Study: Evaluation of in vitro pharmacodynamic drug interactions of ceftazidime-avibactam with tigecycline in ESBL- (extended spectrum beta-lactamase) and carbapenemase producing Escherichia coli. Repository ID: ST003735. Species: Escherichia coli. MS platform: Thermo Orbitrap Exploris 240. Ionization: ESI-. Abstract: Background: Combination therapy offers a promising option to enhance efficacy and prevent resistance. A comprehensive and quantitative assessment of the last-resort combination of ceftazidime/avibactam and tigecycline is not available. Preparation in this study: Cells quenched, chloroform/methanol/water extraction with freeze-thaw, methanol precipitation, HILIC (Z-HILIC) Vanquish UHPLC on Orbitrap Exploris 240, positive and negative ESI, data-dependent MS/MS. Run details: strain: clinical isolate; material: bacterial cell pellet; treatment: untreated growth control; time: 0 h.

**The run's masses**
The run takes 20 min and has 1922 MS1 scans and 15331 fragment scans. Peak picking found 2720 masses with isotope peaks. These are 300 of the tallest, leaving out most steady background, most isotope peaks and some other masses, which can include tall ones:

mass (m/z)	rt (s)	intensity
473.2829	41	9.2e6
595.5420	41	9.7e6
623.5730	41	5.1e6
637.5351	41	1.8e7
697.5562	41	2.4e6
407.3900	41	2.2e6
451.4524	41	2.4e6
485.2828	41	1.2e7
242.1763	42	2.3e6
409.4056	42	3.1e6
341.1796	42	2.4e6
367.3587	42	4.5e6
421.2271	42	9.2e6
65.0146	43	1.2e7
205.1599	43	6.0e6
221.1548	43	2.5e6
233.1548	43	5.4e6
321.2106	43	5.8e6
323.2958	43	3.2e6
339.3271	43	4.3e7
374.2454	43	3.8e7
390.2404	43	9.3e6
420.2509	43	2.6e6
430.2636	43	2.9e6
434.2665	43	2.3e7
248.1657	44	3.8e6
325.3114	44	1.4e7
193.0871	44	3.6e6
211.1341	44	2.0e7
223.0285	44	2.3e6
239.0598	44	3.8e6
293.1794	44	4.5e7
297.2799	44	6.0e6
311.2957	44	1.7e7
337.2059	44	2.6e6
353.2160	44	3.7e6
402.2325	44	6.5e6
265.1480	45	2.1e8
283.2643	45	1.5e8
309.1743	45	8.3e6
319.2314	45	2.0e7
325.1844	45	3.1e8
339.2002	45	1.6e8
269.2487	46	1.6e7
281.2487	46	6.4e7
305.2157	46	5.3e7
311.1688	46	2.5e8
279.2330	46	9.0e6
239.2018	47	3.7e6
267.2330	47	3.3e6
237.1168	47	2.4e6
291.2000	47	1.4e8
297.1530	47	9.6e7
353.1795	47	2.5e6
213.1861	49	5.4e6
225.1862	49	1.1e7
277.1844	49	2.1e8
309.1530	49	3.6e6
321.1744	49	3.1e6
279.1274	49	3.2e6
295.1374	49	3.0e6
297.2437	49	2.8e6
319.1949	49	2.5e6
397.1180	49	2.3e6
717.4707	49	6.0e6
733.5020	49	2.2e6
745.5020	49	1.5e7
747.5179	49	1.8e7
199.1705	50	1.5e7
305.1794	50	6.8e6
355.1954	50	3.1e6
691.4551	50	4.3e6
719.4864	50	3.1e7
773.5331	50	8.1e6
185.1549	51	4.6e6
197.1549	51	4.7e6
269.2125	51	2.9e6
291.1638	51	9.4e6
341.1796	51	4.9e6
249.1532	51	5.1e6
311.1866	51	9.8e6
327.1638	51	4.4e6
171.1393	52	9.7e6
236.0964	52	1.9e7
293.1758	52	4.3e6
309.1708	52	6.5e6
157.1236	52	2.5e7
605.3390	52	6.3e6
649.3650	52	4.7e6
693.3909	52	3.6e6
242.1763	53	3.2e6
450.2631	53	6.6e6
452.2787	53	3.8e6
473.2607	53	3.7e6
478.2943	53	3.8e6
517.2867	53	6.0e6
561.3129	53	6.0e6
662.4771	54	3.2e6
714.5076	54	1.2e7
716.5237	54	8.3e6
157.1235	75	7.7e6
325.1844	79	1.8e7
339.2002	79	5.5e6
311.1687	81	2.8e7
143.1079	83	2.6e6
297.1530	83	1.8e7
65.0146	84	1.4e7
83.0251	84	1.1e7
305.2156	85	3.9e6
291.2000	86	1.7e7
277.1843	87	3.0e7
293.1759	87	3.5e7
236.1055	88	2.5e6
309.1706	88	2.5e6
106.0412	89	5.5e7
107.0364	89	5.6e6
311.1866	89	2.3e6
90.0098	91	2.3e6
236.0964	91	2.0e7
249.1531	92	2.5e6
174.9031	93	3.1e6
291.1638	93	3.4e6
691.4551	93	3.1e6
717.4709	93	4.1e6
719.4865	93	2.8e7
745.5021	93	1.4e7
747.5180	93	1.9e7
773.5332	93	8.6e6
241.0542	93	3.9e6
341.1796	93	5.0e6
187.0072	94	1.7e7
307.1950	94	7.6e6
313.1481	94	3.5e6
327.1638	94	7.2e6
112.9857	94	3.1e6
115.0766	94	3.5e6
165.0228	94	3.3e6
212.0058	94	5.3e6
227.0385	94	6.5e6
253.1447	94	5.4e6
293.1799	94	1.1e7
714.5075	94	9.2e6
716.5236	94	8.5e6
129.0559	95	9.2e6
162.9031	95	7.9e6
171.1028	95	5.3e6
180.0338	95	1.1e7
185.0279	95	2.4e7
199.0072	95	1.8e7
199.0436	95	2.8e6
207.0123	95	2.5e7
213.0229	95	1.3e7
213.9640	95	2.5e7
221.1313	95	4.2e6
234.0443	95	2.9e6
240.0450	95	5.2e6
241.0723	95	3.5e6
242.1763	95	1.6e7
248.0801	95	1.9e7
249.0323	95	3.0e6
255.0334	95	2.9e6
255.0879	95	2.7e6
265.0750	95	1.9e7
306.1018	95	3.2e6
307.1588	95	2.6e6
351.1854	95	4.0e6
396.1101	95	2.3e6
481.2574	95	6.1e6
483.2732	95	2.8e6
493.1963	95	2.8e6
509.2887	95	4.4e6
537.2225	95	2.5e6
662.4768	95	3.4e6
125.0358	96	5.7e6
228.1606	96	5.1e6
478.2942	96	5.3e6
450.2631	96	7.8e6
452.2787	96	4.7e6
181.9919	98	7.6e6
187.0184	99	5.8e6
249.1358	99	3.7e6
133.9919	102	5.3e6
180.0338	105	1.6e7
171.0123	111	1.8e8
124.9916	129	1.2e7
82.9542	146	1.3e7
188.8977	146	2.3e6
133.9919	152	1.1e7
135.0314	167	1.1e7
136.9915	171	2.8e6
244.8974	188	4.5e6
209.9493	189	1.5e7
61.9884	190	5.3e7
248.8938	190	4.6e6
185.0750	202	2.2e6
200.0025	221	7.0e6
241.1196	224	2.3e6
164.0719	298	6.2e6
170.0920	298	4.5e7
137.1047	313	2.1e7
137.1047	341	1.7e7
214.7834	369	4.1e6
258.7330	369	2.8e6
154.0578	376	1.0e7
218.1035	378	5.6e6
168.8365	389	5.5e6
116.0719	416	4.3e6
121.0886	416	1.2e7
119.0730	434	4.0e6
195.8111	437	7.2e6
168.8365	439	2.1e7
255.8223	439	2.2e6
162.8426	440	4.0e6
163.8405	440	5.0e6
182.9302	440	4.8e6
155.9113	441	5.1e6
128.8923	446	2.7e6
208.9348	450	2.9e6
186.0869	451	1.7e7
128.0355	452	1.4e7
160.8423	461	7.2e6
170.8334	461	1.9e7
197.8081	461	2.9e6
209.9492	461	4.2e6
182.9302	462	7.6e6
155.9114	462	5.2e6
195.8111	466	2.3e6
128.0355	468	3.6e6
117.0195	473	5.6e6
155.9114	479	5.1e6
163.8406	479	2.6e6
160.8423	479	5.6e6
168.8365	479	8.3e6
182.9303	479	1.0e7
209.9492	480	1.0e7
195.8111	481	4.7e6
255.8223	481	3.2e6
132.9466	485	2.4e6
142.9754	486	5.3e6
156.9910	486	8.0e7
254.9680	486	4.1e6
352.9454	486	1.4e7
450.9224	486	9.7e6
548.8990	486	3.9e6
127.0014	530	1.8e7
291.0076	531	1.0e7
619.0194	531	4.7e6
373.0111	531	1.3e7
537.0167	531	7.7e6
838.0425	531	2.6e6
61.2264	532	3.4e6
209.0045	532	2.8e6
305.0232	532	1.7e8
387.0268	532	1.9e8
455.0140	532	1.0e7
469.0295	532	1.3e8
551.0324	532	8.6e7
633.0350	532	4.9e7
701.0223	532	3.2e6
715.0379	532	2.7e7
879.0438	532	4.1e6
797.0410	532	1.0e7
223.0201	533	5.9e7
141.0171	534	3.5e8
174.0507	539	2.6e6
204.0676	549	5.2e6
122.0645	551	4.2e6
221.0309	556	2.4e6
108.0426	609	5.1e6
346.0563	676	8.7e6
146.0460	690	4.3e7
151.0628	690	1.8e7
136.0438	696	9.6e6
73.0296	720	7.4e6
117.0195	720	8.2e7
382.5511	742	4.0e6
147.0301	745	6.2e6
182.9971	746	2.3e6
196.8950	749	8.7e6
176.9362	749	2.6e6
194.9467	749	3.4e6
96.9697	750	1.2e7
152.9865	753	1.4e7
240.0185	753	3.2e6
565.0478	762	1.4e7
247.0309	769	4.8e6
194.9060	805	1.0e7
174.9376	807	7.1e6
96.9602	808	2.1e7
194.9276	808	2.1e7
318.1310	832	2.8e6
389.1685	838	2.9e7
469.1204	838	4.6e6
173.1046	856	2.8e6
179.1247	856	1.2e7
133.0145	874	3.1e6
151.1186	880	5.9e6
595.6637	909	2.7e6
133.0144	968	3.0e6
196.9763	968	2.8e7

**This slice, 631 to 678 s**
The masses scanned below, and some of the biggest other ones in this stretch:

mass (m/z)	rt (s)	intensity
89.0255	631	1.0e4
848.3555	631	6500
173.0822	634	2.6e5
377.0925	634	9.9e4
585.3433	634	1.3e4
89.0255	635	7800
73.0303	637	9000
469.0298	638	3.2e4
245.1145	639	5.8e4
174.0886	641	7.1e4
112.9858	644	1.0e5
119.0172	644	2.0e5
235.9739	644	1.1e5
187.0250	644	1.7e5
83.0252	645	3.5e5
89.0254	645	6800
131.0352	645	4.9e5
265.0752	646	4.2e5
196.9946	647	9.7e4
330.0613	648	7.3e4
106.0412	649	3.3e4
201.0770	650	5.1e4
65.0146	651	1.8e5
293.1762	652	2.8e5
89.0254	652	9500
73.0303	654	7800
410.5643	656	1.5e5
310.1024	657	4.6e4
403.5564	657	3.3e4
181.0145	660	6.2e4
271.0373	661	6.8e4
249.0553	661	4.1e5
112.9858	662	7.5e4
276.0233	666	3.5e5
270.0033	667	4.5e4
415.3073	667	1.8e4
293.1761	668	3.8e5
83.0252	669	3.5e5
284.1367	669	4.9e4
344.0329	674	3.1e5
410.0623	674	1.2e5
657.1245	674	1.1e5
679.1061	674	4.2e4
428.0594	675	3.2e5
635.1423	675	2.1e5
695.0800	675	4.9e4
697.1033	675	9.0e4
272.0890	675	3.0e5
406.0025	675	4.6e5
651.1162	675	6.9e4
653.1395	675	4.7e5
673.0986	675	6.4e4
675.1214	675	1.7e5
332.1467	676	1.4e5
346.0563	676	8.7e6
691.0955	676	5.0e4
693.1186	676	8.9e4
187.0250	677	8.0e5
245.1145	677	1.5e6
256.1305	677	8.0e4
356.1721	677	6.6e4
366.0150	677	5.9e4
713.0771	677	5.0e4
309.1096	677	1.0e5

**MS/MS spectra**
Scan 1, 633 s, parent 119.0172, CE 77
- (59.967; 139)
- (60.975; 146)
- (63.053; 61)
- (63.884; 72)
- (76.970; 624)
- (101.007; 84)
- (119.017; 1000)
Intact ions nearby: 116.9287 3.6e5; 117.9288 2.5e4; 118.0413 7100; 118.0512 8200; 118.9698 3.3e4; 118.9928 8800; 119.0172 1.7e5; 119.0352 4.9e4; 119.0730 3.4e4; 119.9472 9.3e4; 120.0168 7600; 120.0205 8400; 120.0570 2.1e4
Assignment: Tentative composition C4H7O2S-. Likely class: Sulfonyls.
Peak formulas, by exact mass:
- 60.975: CHOS- loss of C3H6O
- 76.970: CHO2S- loss of C3H6
- 101.007: C4H5OS- loss of H2O
- 119.017: precursor

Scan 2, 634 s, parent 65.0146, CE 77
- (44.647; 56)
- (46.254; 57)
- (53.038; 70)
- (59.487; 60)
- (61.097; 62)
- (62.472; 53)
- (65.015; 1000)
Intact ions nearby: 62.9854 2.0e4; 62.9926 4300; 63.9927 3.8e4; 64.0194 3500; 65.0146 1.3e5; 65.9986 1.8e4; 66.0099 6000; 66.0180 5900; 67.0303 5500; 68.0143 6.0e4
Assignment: Tentative composition C3HN2-. This scan alone may not settle the call.

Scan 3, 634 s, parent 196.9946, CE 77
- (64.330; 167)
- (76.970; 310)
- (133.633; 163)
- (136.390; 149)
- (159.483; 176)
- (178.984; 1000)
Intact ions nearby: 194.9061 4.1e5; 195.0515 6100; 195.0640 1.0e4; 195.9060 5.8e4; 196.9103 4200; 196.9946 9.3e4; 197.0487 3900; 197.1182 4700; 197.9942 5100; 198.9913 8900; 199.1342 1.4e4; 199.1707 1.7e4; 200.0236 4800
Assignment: Tentative composition C5H9O4S2-. This scan alone may not settle the call.
Structure candidates for C4H8O2S2 [M+HCOO]-, most likely first:
- 0.20 1,2-dithiane-4,5-diol, OC1CSSCC1O
- 0.80 not listed
Peak formulas, by exact mass:
- 76.970: CHO2S-
- 178.984: C5H7O3S2- loss of H2O

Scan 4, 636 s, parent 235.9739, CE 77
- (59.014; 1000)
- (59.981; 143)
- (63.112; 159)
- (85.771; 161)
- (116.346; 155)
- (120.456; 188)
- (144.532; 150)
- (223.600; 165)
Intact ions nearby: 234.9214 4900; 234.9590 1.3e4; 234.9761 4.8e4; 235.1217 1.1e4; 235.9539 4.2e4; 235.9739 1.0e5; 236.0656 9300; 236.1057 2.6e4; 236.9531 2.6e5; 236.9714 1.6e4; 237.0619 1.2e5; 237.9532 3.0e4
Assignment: Likely inorganic or metal-containing ion. This scan alone may not settle the call.

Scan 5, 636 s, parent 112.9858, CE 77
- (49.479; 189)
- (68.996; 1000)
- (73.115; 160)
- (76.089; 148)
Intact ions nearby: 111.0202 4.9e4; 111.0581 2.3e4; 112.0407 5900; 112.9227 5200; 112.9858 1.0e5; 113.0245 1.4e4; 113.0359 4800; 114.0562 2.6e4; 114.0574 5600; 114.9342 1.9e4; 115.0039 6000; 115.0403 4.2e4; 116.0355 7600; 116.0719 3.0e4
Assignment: Likely Trifluoroacetic acid, O=C(O)C(F)(F)F (C2HF3O2, [M-H]-). Likely class: Carboxylic acids and derivatives. This scan alone may not settle the call.
Structure candidates for C2HF3O2 [M-H]-, most likely first:
- 0.77 Trifluoroacetic acid, O=C(O)C(F)(F)F
- 0.23 not listed
Peak formulas, by exact mass:
- 68.996: CF3- loss of CO2

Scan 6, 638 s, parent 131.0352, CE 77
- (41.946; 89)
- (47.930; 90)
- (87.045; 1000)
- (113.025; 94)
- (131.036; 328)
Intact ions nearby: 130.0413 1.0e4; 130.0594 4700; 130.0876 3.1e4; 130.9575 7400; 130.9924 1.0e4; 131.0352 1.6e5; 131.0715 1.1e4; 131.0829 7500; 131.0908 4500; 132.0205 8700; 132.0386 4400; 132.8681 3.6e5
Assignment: Composition C5H7O4-; not identified further.
Peak formulas, by exact mass:
- 87.045: C4H7O2- loss of CO2
- 113.025: C5H5O3- loss of H2O
- 131.036: precursor

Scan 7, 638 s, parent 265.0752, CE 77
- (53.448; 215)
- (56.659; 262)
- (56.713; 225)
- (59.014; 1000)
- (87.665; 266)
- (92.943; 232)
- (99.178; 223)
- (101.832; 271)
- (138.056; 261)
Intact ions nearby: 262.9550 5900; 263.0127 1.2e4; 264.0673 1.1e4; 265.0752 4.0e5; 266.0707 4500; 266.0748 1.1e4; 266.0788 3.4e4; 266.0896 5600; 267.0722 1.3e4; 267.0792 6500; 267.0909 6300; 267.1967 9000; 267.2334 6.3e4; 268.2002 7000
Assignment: Composition C10H17O6S-; not identified further. This scan alone may not settle the call. Some main peaks are unassigned, so the spectrum may be mixed.

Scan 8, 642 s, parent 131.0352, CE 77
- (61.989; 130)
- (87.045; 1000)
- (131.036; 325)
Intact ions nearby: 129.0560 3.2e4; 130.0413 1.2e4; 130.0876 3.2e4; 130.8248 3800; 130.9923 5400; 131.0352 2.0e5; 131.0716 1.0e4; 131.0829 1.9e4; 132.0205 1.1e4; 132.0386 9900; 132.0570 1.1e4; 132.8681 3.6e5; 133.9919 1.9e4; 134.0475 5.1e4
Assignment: Composition C5H7O4-; not identified further.
Peak formulas, by exact mass:
- 87.045: C4H7O2- loss of CO2
- 131.036: precursor

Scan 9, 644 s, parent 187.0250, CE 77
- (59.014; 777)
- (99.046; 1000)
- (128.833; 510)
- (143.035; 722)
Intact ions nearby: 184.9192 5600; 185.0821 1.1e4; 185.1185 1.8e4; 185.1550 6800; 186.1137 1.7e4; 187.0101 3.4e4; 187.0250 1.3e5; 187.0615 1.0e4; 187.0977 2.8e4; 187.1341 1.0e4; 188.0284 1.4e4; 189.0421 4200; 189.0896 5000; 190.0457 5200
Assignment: Composition C7H7O6-; not identified further.
Peak formulas, by exact mass:
- 59.014: C2H3O2-
- 99.046: C5H7O2- loss of C2O4
- 143.035: C6H7O4- loss of CO2

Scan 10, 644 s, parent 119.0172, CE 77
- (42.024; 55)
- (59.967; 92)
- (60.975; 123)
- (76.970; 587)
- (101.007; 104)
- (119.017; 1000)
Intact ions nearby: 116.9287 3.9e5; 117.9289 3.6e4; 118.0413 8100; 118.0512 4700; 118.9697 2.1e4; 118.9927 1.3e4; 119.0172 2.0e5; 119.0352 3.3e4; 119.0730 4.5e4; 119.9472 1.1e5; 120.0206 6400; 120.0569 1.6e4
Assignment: Tentative composition C4H7O2S-. Likely class: Sulfonyls.
Peak formulas, by exact mass:
- 60.975: CHOS- loss of C3H6O
- 76.970: CHO2S- loss of C3H6
- 101.007: C4H5OS- loss of H2O
- 119.017: precursor

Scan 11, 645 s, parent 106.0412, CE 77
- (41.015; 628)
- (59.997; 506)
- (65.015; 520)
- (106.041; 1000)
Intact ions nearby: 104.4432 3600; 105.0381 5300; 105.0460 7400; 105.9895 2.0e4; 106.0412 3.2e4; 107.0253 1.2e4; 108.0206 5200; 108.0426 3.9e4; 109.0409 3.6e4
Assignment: C5H4N3-; most likely C5H5N3 as [M-H]-. No structure assigned.
Peak formulas, by exact mass:
- 65.015: C3HN2- loss of C2H3N
- 106.041: precursor

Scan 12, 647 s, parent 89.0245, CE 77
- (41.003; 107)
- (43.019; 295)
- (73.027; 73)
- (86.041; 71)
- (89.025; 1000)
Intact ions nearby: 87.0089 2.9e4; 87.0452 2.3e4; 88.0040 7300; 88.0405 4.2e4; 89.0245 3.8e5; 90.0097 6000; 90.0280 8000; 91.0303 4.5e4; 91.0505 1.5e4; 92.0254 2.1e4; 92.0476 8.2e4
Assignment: Composition C3H5O3-; not identified further.
Peak formulas, by exact mass:
- 41.003: C2HO- loss of CH4O2
- 43.019: C2H3O- loss of CH2O2
- 89.025: precursor

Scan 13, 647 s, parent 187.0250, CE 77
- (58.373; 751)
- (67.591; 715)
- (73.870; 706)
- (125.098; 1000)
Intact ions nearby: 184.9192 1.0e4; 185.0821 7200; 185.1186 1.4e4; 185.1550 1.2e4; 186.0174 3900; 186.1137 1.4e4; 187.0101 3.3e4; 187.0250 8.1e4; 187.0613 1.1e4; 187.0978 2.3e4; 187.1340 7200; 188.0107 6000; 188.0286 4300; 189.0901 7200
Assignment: Composition C7H7O6-; not identified further. This scan alone may not settle the call. Some main peaks are unassigned, so the spectrum may be mixed.

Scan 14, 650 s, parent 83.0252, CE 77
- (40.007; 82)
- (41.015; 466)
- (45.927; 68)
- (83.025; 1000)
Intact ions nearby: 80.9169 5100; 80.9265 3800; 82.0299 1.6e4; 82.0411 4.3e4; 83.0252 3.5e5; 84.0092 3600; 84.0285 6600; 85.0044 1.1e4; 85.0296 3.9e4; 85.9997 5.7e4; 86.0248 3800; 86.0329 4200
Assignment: C3H3N2O-; most likely C3H4N2O as [M-H]-. No structure assigned.
Structure candidates for C3H4N2O [M-H]-, most likely first:
- 0.43 N-cyanoacetamide, CC(=O)NC#N
- 0.57 not listed

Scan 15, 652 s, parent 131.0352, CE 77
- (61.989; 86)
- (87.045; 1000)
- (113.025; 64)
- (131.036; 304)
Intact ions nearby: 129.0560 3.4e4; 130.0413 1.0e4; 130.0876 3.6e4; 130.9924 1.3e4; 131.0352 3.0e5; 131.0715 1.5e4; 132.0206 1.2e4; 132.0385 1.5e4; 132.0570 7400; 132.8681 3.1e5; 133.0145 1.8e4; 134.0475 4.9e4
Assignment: Composition C5H7O4-; not identified further. Likely class: Fatty Acyls.
Peak formulas, by exact mass:
- 87.045: C4H7O2- loss of CO2
- 113.025: C5H5O3- loss of H2O
- 131.036: precursor

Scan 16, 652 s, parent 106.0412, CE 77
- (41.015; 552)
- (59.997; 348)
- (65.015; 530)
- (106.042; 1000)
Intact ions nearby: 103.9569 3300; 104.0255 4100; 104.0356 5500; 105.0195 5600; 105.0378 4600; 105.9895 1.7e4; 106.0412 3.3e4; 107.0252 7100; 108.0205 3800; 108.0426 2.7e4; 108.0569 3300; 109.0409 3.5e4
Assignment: C5H4N3-; most likely C5H5N3 as [M-H]-. No structure assigned.
Peak formulas, by exact mass:
- 65.015: C3HN2- loss of C2H3N
- 106.042: precursor

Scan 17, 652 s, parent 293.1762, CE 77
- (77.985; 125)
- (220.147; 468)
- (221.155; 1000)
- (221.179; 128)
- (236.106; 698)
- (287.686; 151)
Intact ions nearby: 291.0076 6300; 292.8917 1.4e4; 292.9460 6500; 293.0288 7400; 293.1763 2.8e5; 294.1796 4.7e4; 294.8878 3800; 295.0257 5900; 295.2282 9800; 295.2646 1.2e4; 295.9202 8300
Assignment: Level 4: C17H25O4-.
Peak formulas, by exact mass:
- 220.147: C14H20O2-•
- 221.155: C14H21O2- loss of C3H4O2
- 236.106: C13H16O4-•

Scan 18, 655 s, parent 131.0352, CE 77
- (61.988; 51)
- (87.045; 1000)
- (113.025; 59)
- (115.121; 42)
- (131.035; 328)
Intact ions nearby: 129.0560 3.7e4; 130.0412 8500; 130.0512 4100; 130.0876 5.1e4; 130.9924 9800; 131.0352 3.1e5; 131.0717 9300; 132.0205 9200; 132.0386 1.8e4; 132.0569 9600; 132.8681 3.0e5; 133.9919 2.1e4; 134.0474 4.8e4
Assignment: Composition C5H7O4-; not identified further. Likely class: Fatty Acyls.
Peak formulas, by exact mass:
- 87.045: C4H7O2- loss of CO2
- 113.025: C5H5O3- loss of H2O
- 131.035: precursor

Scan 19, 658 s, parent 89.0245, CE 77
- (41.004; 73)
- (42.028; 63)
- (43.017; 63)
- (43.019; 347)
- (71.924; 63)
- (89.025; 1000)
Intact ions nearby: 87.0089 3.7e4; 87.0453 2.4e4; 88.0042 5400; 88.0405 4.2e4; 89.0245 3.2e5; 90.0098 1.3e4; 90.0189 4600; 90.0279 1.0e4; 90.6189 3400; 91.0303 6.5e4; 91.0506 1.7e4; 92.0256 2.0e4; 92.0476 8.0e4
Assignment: Composition C3H5O3-; not identified further.
Peak formulas, by exact mass:
- 41.004: C2HO- loss of CH4O2
- 43.019: C2H3O- loss of CH2O2
- 89.025: precursor

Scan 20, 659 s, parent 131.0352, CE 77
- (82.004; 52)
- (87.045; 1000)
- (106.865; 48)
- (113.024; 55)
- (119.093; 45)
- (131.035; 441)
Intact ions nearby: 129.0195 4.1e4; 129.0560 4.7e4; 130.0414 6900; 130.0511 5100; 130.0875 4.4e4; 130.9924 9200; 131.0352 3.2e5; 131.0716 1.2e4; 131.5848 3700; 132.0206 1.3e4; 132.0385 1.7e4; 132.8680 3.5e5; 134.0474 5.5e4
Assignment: Composition C5H7O4-; not identified further.
Peak formulas, by exact mass:
- 87.045: C4H7O2- loss of CO2
- 113.024: C5H5O3- loss of H2O
- 131.035: precursor

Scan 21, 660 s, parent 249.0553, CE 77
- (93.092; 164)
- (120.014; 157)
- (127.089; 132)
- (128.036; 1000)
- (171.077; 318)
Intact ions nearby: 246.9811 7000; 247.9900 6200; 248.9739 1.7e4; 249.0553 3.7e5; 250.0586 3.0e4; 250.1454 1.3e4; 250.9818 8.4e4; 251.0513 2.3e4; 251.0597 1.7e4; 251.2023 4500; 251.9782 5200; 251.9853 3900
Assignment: gamma-Glutamylcysteine, NC(CCC(=O)NC(CS)C(=O)O)C(=O)O; C8H14N2O5S, [M-H]-. No standard was run.
Structure candidates for C8H14N2O5S [M-H]-, most likely first:
- 0.91 gamma-Glutamylcysteine, NC(CCC(=O)NC(CS)C(=O)O)C(=O)O
- 0.09 not listed
Peak formulas, by exact mass:
- 120.014: C3H6NO2S-
- 127.089: C6H11N2O-
- 128.036: C5H6NO3- from *C(=O)CCC(N)C(=O)O
- 171.077: C7H11N2O3- loss of CH2O2S

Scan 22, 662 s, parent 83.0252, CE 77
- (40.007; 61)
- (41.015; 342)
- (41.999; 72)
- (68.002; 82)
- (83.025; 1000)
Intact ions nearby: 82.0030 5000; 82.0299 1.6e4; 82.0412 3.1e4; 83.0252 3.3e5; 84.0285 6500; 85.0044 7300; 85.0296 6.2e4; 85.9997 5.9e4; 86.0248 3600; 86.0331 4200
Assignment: C3H3N2O-; most likely C3H4N2O as [M-H]-. No structure assigned.
Structure candidates for C3H4N2O [M-H]-, most likely first:
- 0.43 N-cyanoacetamide, CC(=O)NC#N
- 0.57 not listed
Peak formulas, by exact mass:
- 41.999: CNO- loss of C2H3N
- 68.002: C2N2O-•
- 83.025: precursor

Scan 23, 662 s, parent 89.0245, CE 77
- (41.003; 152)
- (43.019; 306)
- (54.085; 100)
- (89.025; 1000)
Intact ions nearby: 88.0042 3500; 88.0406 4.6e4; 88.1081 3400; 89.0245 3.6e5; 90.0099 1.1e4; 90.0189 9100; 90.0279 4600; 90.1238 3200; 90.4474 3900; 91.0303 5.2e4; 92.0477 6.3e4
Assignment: Composition C3H5O3-; not identified further.
Peak formulas, by exact mass:
- 41.003: C2HO- loss of CH4O2
- 43.019: C2H3O- loss of CH2O2
- 89.025: precursor

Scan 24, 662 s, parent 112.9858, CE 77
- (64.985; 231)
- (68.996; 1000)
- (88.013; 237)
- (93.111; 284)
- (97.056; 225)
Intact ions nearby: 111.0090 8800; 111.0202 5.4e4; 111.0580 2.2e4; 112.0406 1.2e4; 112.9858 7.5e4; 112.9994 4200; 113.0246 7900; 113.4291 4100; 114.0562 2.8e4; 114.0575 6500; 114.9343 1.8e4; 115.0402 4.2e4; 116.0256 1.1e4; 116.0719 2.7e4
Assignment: C2F3O2-; most likely C2HF3O2 as [M-H]-. No structure assigned. Likely class: Carboxylic acids and derivatives.
Structure candidates for C2HF3O2 [M-H]-, most likely first:
- 0.49 Trifluoroacetic acid, O=C(O)C(F)(F)F
- 0.12 2,2-difluoro-2-hydroxyacetyl fluoride, O=C(F)C(O)(F)F
- 0.05 3,3,4-trifluorodioxetane, FC1OOC1(F)F
- 0.34 not listed
Peak formulas, by exact mass:
- 68.996: CF3- loss of CO2

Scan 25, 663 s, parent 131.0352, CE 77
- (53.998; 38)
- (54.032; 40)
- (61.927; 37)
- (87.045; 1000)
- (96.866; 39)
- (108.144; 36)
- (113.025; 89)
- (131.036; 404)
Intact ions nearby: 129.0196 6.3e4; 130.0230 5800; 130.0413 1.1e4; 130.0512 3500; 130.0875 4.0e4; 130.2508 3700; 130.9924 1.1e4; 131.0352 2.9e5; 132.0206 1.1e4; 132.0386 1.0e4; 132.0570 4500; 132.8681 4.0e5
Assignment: Composition C5H7O4-; not identified further.
Peak formulas, by exact mass:
- 87.045: C4H7O2- loss of CO2
- 113.025: C5H5O3- loss of H2O
- 131.036: precursor

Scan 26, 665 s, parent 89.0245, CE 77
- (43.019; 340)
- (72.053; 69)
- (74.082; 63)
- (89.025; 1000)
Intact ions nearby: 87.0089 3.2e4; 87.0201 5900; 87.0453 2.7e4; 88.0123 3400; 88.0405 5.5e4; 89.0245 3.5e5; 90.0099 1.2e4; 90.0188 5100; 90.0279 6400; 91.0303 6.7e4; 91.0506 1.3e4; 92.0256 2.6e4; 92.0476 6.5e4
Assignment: Composition C3H5O3-; not identified further.
Peak formulas, by exact mass:
- 43.019: C2H3O- loss of CH2O2
- 89.025: precursor

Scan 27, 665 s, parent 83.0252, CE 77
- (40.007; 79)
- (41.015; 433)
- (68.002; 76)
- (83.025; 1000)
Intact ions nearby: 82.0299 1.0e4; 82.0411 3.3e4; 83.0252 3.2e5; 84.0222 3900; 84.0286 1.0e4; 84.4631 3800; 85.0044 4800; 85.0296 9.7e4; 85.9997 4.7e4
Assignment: C3H3N2O-; most likely C3H4N2O as [M-H]-. No structure assigned.
Structure candidates for C3H4N2O [M-H]-, most likely first:
- 0.43 N-cyanoacetamide, CC(=O)NC#N
- 0.57 not listed
Peak formulas, by exact mass:
- 68.002: C2N2O-•
- 83.025: precursor

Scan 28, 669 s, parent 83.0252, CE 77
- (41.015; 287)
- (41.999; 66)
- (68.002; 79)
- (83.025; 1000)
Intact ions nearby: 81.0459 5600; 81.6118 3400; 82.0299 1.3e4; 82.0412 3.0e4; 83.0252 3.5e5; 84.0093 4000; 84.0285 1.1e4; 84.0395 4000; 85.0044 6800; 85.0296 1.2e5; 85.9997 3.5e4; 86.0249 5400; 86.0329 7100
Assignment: C3H3N2O-; most likely C3H4N2O as [M-H]-. No structure assigned.
Structure candidates for C3H4N2O [M-H]-, most likely first:
- 0.37 N-cyanoacetamide, CC(=O)NC#N
- 0.63 not listed
Peak formulas, by exact mass:
- 41.999: CNO- loss of C2H3N
- 68.002: C2N2O-•
- 83.025: precursor

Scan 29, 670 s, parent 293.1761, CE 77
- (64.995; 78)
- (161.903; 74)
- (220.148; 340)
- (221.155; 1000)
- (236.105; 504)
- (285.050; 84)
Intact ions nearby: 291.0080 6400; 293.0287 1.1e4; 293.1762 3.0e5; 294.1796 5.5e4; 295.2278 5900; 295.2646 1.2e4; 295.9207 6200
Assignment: Level 4: C17H25O4-.
Peak formulas, by exact mass:
- 220.148: C14H20O2-•
- 221.155: C14H21O2- loss of C3H4O2
- 236.105: C13H16O4-•

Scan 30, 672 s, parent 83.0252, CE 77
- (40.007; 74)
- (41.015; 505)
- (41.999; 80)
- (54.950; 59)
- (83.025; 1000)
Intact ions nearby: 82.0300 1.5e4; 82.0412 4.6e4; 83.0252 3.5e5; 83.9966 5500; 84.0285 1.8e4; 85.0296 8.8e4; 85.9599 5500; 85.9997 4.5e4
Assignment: C3H3N2O-; most likely C3H4N2O as [M-H]-. No structure assigned.
Structure candidates for C3H4N2O [M-H]-, most likely first:
- 0.30 N-cyanoacetamide, CC(=O)NC#N
- 0.70 not listed
Peak formulas, by exact mass:
- 41.999: CNO- loss of C2H3N
- 83.025: precursor

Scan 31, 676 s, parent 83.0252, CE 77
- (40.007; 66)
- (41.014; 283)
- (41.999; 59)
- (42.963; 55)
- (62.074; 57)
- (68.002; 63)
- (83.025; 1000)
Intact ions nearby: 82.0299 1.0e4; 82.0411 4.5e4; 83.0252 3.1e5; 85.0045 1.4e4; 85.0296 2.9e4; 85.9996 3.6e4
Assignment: C3H3N2O-; most likely C3H4N2O as [M-H]-. No structure assigned.
Structure candidates for C3H4N2O [M-H]-, most likely first:
- 0.43 N-cyanoacetamide, CC(=O)NC#N
- 0.57 not listed
Peak formulas, by exact mass:
- 41.999: CNO- loss of C2H3N
- 68.002: C2N2O-•
- 83.025: precursor

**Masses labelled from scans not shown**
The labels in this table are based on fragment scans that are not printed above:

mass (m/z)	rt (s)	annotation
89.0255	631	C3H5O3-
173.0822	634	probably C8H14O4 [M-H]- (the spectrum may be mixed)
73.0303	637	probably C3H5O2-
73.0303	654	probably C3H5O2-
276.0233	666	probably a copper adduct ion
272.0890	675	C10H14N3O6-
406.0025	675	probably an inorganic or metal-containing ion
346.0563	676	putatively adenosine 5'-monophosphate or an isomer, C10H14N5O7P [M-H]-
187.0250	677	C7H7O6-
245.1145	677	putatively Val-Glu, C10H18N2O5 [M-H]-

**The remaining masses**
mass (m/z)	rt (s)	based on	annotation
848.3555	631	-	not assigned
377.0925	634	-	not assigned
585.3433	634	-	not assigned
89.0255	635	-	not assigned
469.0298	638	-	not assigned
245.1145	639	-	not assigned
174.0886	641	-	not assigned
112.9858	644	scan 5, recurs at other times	likely Trifluoroacetic acid, C2HF3O2 [M-H]-, usually a lab contaminant (perhaps background, or a peak's tail)
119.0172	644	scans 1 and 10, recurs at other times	tentatively C4H7O2S- (perhaps background, or a peak's tail)
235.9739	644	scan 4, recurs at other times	probably an inorganic or metal-containing ion (perhaps background, or a peak's tail)
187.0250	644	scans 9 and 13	C7H7O6-
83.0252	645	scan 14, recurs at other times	probably C3H4N2O [M-H]- (perhaps background, or a peak's tail)
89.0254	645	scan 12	C3H5O3-
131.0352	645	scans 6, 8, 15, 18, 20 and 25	C5H7O4-
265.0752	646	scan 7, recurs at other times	probably C10H17O6S- (the spectrum may be mixed) (perhaps background, or a peak's tail)
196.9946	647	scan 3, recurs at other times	tentatively C5H9O4S2- (perhaps background, or a peak's tail)
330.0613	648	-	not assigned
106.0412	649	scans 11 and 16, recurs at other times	probably C5H5N3 [M-H]- (perhaps background, or a peak's tail)
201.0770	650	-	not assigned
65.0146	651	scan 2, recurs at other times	tentatively C3HN2- (perhaps background, or a peak's tail)
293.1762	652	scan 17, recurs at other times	C17H25O4- (perhaps background, or a peak's tail)
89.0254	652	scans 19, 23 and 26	C3H5O3-
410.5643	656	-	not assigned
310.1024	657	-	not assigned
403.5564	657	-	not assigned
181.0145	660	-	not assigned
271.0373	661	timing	probably [M+Na-2H]- of the molecule that gives 249.0553 (gamma-Glutamylcysteine)
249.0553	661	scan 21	gamma-Glutamylcysteine, C8H14N2O5S [M-H]-
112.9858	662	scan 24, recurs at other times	probably C2HF3O2 [M-H]- (perhaps background, or a peak's tail)
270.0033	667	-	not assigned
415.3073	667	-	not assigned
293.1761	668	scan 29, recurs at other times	C17H25O4- (perhaps background, or a peak's tail)
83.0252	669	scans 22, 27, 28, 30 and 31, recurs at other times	probably C3H4N2O [M-H]- (perhaps background, or a peak's tail)
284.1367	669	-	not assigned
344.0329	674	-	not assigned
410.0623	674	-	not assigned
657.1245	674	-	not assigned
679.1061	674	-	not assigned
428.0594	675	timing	probably [M-H+CH3COONa]- of the molecule that gives 346.0563 (putatively adenosine 5'-monophosphate or an isomer)
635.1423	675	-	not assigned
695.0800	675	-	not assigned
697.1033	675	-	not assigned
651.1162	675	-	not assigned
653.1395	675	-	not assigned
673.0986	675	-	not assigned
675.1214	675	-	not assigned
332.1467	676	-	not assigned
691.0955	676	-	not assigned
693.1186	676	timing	probably [2M-H]- of the molecule that gives 346.0563 (putatively adenosine 5'-monophosphate or an isomer)
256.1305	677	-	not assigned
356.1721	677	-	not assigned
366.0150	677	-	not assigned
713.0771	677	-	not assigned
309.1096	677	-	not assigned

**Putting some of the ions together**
- At 661 s, 2 masses probably come from one molecule, gamma-Glutamylcysteine (C8H14N2O5S): 249.0553 [M-H]- and 271.0373 [M+Na-2H]-.
- At 676 s, 3 masses probably come from one molecule, putatively adenosine 5'-monophosphate or an isomer (C10H14N5O7P): 346.0563 [M-H]-, 428.0594 [M-H+CH3COONa]- and 693.1186 [2M-H]-.